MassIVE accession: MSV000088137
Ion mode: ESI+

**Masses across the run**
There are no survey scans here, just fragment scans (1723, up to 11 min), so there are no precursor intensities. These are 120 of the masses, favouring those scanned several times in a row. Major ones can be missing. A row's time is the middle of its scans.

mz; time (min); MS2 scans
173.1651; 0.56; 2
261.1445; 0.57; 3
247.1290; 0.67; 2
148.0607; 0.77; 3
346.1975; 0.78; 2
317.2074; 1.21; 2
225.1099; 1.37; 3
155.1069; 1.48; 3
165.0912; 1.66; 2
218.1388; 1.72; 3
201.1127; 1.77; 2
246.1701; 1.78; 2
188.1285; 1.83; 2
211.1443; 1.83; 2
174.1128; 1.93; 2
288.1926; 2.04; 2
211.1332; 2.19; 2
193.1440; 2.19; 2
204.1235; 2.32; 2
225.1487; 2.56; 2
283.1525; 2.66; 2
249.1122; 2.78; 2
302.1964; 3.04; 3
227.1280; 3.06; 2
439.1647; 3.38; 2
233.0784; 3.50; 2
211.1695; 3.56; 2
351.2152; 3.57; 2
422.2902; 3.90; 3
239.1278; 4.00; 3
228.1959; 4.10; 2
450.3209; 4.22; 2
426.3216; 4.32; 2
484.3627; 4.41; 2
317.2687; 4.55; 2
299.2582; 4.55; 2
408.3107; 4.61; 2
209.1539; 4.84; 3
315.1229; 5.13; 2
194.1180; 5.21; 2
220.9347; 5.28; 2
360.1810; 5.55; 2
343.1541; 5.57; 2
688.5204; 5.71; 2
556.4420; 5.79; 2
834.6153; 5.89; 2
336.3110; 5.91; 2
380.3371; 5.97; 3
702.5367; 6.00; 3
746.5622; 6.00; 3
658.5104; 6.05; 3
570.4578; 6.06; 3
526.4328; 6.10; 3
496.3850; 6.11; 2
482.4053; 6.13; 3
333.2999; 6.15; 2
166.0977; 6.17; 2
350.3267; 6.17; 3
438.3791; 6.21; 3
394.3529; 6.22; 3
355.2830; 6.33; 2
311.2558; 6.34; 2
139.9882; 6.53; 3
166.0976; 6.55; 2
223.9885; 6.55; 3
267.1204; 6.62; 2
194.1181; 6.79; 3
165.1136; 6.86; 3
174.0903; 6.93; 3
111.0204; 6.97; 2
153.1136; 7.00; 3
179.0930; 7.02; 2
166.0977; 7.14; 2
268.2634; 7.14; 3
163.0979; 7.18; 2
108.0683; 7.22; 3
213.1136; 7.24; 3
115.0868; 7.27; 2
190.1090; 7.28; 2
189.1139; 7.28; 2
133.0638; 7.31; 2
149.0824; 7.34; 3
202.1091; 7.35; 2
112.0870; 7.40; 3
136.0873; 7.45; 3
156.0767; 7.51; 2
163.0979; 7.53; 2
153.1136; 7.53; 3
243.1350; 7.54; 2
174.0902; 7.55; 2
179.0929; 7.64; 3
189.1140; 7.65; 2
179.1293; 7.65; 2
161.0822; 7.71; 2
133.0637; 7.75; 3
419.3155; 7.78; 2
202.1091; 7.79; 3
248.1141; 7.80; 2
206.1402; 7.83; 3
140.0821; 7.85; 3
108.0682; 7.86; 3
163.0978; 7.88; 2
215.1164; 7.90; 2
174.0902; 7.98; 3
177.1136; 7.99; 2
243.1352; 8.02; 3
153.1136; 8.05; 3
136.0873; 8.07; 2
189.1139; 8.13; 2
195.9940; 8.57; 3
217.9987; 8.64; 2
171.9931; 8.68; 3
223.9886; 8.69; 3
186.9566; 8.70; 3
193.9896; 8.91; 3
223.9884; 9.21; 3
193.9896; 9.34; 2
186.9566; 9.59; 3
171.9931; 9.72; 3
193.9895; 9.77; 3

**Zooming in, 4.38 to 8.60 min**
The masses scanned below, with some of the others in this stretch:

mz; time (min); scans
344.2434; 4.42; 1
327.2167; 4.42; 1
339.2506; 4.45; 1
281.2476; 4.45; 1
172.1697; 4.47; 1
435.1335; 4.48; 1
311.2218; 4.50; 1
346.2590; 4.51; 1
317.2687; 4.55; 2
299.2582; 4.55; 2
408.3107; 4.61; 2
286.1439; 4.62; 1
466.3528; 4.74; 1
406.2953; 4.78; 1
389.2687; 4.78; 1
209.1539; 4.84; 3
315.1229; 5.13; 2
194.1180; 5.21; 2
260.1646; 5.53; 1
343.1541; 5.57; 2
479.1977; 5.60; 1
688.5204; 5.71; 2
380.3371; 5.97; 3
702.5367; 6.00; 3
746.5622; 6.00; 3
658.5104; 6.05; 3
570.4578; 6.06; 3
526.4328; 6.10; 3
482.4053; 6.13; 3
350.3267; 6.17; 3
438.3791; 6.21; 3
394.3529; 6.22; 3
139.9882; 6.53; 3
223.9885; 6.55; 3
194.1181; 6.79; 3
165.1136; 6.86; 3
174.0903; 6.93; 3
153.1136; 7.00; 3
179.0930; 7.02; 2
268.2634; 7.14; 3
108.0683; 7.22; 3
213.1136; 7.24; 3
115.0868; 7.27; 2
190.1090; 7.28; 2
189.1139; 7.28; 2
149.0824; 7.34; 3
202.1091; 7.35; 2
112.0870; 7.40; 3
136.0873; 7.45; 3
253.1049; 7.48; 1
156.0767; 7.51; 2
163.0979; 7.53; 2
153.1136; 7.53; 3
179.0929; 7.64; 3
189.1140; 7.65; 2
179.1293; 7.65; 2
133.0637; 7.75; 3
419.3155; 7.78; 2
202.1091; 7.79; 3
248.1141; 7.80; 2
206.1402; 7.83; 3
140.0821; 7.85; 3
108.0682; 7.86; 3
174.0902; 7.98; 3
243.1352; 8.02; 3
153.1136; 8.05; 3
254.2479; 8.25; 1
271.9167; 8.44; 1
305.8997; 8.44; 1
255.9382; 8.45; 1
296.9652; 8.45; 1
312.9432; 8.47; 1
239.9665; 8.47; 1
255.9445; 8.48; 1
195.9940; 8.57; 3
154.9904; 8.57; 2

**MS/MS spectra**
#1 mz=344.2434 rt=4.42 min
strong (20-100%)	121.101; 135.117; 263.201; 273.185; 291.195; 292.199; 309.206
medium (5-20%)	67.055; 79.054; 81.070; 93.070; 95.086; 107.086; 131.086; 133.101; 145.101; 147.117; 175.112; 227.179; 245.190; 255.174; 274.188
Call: Likely formula C18H30O5 ([M+NH4]+, ion C18H34NO5+).

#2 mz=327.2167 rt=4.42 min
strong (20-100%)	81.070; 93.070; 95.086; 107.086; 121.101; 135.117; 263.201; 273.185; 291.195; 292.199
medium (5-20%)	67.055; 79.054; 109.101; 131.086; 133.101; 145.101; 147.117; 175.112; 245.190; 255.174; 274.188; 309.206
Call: Comes out with scan 1, and the two masses fit one molecule, C18H30O5, as [M+NH4]+ there and [M+H]+ here. That would make the ion C18H31O5+.

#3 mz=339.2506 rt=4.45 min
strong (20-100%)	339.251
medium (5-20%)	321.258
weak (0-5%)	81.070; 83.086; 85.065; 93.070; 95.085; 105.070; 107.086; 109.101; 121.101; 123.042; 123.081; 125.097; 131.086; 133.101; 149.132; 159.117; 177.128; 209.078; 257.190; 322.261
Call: Tentative composition C18H36NaO4+. This ion alone may not settle the call.

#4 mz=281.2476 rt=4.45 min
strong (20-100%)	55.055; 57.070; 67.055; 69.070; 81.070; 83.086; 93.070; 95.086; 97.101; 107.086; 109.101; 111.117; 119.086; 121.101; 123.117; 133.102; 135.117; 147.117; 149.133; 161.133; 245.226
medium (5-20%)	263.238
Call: Composition C18H33O2+; not identified further. Likely class: Fatty Acyls.

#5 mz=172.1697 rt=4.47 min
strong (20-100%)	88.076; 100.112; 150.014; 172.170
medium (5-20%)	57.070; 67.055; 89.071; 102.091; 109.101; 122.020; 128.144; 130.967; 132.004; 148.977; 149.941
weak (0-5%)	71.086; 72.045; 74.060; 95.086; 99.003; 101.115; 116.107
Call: Likely formula C10H21NO ([M+H]+, ion C10H22NO+).
Ranked candidates for C10H21NO [M+H]+:
- N,N-Dimethyloctanamide, CCCCCCCC(=O)N(C)C (0.08)
- N-pentylpentanamide, CCCCCNC(=O)CCCC (0.05)
- Decanamide, CCCCCCCCCC(N)=O (0.05)
- other (0.82)

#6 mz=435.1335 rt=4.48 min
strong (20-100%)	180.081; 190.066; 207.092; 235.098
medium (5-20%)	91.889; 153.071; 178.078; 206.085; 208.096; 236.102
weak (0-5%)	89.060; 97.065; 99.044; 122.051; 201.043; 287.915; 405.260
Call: Likely formula C22H19ClN6O2 ([M+H]+, ion C22H20ClN6O2+).

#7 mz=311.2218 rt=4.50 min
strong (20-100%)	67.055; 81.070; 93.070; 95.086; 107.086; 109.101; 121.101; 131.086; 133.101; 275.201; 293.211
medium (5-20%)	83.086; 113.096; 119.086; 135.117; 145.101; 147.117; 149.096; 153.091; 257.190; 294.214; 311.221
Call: Assigned ions: 293.211 C18H29O3+, 275.201 C18H27O2+, 95.086 C7H11+, 81.070 C6H9+. Composition C18H31O4+; not identified further. Likely class: Fatty Acyls.

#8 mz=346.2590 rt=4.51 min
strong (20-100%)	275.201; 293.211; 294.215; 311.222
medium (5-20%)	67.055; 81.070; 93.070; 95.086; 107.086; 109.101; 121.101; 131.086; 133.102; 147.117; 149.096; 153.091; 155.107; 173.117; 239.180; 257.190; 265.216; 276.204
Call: Likely formula C18H32O5 ([M+NH4]+, ion C18H36NO5+). Likely class: Fatty Acyls.

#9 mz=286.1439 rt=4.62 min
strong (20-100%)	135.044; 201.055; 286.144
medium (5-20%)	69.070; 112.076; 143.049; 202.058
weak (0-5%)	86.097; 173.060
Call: The precursor loses C5H11N (piperidine) to 201.055. [M+H]+, C17H19NO3, O=C(C=CC=Cc1ccc2c(c1)OCO2)N1CCCCC1, Piperine [level 2]. Compound class: Alkaloids and derivatives.

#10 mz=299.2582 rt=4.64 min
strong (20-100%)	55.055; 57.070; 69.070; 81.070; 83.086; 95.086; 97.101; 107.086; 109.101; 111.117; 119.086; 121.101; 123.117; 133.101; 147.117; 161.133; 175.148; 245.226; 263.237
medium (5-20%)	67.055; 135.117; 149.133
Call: Assigned product ions: 97.101 C7H13+, 83.086 C6H11+, 81.070 C6H9+, 69.070 C5H9+. Composition C18H35O3+; not identified further.

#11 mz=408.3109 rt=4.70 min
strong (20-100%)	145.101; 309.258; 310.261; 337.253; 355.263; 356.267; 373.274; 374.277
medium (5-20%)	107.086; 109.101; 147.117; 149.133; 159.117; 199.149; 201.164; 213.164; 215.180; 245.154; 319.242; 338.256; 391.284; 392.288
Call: Fragment formulas: 373.274 C24H37O3+, 309.258 C23H33+. [M+NH4]+ of C24H38O4. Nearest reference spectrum 12-Ketolithocholic acid, CC(CCC(=O)O)C1CCC2C3CCC4CC(O)CCC4(C)C3CC(=O)C12C; the fit is partial, so an isomer is as likely. Belongs to Steroids and steroid derivatives.

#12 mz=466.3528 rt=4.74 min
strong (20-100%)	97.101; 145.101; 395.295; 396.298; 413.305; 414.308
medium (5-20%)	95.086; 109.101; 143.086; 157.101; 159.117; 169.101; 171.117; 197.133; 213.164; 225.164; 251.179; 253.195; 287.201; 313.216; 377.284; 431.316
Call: Likely formula C27H44O5 ([M+NH4]+, ion C27H48NO5+). Likely class: Steroids and steroid derivatives.
Ranked candidates for C27H44O5 [M+NH4]+:
- CC(=CCCC(C)C1CCC2C3C(O)CC4CC(O)CCC4(C)C3CC(O)C12C)C(=O)O (0.31)
- C=CCC1C(O)C2C(CC(O)C3(C)C(C(C)CCC(=O)O)CCC23)C2(C)CCC(O)CC12 (0.07)
- other (0.62)

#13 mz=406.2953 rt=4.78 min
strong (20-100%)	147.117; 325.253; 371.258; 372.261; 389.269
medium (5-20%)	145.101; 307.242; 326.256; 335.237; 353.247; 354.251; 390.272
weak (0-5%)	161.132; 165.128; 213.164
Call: Composition C24H40NO4+; not identified further. Likely class: Steroids and steroid derivatives.

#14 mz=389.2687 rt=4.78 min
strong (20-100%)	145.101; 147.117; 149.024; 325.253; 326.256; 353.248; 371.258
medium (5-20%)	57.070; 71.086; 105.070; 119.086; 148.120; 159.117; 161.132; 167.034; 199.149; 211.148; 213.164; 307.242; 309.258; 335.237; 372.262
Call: Peaks explained: 371.258 C24H35O3+, 325.253 C23H33O+, 149.024 C8H5O3+, 147.117 C11H15+. Composition C24H37O4+; not identified further. Likely class: Steroids and steroid derivatives.

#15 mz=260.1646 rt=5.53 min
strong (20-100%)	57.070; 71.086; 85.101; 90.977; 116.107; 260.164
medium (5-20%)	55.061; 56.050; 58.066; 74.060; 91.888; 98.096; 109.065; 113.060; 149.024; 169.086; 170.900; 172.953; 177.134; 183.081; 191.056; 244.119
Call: Likely formula C16H21NO2 ([M+H]+, ion C16H22NO2+). Likely class: Naphthalenes.

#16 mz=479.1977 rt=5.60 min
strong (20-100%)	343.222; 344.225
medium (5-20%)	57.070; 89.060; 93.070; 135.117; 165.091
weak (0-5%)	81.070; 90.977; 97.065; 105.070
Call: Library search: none. No confident formula. Low-mass fragments fit 165.091 C10H13O2+, 135.117 C10H15+, 93.070 C7H9+, 89.060 C4H9O2+, 57.070 C4H9+.

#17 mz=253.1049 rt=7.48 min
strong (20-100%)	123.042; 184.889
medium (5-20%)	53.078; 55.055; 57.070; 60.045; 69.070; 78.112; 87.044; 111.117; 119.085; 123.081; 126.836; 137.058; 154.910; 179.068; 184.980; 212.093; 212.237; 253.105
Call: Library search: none. No confident formula. Low-mass fragments fit 111.117 C8H15+, 87.044 C4H7O2+, 69.070 C5H9+, 60.045 C2H6NO+, 57.070 C4H9+.

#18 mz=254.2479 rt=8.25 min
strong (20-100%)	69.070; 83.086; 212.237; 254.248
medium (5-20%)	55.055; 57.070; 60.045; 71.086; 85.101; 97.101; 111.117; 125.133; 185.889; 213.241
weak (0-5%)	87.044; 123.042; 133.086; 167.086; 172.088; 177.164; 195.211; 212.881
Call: Fragment formulas: 212.237 C14H30N+, 83.086 C6H11+, 69.070 C5H9+, 60.045 C2H6NO+. Likely formula C16H31NO ([M+H]+, ion C16H32NO+).

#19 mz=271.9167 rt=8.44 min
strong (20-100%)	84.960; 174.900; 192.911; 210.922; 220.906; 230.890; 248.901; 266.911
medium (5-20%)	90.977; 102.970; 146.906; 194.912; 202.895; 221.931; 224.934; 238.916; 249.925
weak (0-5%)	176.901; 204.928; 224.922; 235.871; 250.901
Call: Likely inorganic or metal-containing ion.

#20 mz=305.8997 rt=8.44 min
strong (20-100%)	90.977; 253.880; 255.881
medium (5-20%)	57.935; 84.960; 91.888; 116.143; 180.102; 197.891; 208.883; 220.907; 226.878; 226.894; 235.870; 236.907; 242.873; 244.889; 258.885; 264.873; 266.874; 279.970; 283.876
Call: Likely inorganic or metal-containing ion.

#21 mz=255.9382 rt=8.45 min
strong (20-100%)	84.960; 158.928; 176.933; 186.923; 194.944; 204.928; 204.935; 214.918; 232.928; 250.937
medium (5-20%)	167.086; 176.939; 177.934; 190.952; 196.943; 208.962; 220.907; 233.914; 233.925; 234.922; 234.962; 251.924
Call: Likely inorganic or metal-containing ion.

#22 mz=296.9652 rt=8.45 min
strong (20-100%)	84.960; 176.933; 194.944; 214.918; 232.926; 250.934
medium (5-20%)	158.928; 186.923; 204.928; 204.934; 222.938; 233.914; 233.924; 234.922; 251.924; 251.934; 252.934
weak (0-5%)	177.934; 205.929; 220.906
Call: Likely inorganic or metal-containing ion.

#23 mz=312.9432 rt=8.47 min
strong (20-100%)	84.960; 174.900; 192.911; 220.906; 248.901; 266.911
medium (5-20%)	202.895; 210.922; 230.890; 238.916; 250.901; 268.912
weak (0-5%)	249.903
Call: Likely inorganic or metal-containing ion.

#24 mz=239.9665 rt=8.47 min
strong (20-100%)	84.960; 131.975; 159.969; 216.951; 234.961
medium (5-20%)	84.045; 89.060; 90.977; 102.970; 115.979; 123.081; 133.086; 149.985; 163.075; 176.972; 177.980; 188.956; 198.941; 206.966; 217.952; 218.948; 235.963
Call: Likely inorganic or metal-containing ion.

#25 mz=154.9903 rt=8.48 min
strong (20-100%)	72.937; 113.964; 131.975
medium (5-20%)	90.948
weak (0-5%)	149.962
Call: Likely inorganic or metal-containing ion.

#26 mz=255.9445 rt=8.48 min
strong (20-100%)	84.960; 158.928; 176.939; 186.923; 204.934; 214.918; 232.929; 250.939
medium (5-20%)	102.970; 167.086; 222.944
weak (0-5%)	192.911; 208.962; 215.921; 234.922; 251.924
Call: Likely inorganic or metal-containing ion.

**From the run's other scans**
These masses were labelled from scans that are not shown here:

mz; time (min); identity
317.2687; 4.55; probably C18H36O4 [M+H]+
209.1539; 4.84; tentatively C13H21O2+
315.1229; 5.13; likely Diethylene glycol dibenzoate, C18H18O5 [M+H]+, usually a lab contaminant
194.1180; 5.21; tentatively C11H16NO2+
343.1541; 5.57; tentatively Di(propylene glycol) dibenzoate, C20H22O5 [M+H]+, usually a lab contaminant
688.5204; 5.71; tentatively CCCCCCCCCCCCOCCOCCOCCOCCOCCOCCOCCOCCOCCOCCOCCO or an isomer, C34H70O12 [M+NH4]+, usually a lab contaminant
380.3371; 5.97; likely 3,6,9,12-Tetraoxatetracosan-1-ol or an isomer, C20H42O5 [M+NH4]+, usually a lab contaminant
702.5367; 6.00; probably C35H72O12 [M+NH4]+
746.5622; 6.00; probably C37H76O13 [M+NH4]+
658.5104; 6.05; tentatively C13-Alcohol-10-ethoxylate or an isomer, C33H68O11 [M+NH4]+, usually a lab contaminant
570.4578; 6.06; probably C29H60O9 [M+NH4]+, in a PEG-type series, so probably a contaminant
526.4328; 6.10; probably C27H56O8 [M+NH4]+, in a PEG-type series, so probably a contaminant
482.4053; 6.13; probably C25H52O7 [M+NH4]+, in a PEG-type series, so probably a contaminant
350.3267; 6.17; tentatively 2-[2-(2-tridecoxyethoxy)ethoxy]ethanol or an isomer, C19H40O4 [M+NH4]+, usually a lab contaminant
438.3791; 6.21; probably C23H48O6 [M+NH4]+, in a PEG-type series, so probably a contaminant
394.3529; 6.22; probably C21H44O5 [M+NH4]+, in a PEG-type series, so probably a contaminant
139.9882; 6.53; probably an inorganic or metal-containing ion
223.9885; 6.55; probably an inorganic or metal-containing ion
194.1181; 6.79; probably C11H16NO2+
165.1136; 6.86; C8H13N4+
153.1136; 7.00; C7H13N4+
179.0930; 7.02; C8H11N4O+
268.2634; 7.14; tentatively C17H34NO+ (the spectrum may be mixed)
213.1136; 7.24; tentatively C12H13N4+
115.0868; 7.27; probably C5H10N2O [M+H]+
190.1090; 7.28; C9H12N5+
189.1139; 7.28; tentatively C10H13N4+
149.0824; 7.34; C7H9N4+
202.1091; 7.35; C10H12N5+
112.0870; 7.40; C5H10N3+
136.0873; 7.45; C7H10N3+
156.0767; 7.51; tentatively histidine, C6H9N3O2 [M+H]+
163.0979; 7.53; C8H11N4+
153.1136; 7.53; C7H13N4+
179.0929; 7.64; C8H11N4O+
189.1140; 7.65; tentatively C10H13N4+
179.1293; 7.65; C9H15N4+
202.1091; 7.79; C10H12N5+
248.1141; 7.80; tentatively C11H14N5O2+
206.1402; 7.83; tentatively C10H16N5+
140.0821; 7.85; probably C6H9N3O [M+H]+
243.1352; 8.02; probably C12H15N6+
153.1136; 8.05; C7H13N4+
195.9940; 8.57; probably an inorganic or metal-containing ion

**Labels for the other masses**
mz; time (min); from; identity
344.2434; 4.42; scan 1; probably C18H30O5 [M+NH4]+
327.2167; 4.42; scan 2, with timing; probably [M+H]+ of the molecule that gives 344.2434 (C18H30O5)
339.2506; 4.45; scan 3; tentatively C18H36NaO4+
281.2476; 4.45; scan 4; C18H33O2+
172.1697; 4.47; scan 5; probably C10H21NO [M+H]+
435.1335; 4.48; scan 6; probably C22H19ClN6O2 [M+H]+
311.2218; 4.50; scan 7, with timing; probably [M+H-H2O]+ of the molecule that gives 346.2590 (C18H32O5)
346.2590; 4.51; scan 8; probably C18H32O5 [M+NH4]+
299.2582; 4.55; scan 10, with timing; probably [M+H-H2O]+ of the molecule that gives 317.2687 (C18H36O4)
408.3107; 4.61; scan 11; tentatively 12-Ketolithocholic acid or an isomer, C24H38O4 [M+NH4]+
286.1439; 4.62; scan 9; putatively Piperine, C17H19NO3 [M+H]+
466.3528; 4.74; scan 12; probably C27H44O5 [M+NH4]+
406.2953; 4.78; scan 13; C24H40NO4+
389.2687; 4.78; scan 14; C24H37O4+
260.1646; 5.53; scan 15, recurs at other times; probably C16H21NO2 [M+H]+ (perhaps background, or a peak's tail)
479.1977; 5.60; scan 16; unlabelled
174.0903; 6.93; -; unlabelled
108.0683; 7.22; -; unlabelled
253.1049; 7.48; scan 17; unlabelled
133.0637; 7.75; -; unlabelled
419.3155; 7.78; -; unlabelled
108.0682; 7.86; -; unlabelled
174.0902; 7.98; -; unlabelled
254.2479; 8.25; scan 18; probably C16H31NO [M+H]+
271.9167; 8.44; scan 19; probably an inorganic or metal-containing ion
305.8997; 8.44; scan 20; probably an inorganic or metal-containing ion
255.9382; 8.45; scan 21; probably an inorganic or metal-containing ion
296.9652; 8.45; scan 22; probably an inorganic or metal-containing ion
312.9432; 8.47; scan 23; probably an inorganic or metal-containing ion
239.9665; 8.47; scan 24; probably an inorganic or metal-containing ion
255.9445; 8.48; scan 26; probably an inorganic or metal-containing ion
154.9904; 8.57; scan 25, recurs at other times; probably an inorganic or metal-containing ion (perhaps background, or a peak's tail)

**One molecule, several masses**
- At 4.42 min, 2 masses probably come from one molecule, C18H30O5: 344.2434 [M+NH4]+ and 327.2167 [M+H]+.
- At 4.51 min, 2 masses probably come from one molecule, C18H32O5: 346.2590 [M+NH4]+ and 311.2218 [M+H-H2O]+.
- At 4.55 min, 2 masses probably come from one molecule, C18H36O4: 317.2687 [M+H]+ and 299.2582 [M+H-H2O]+.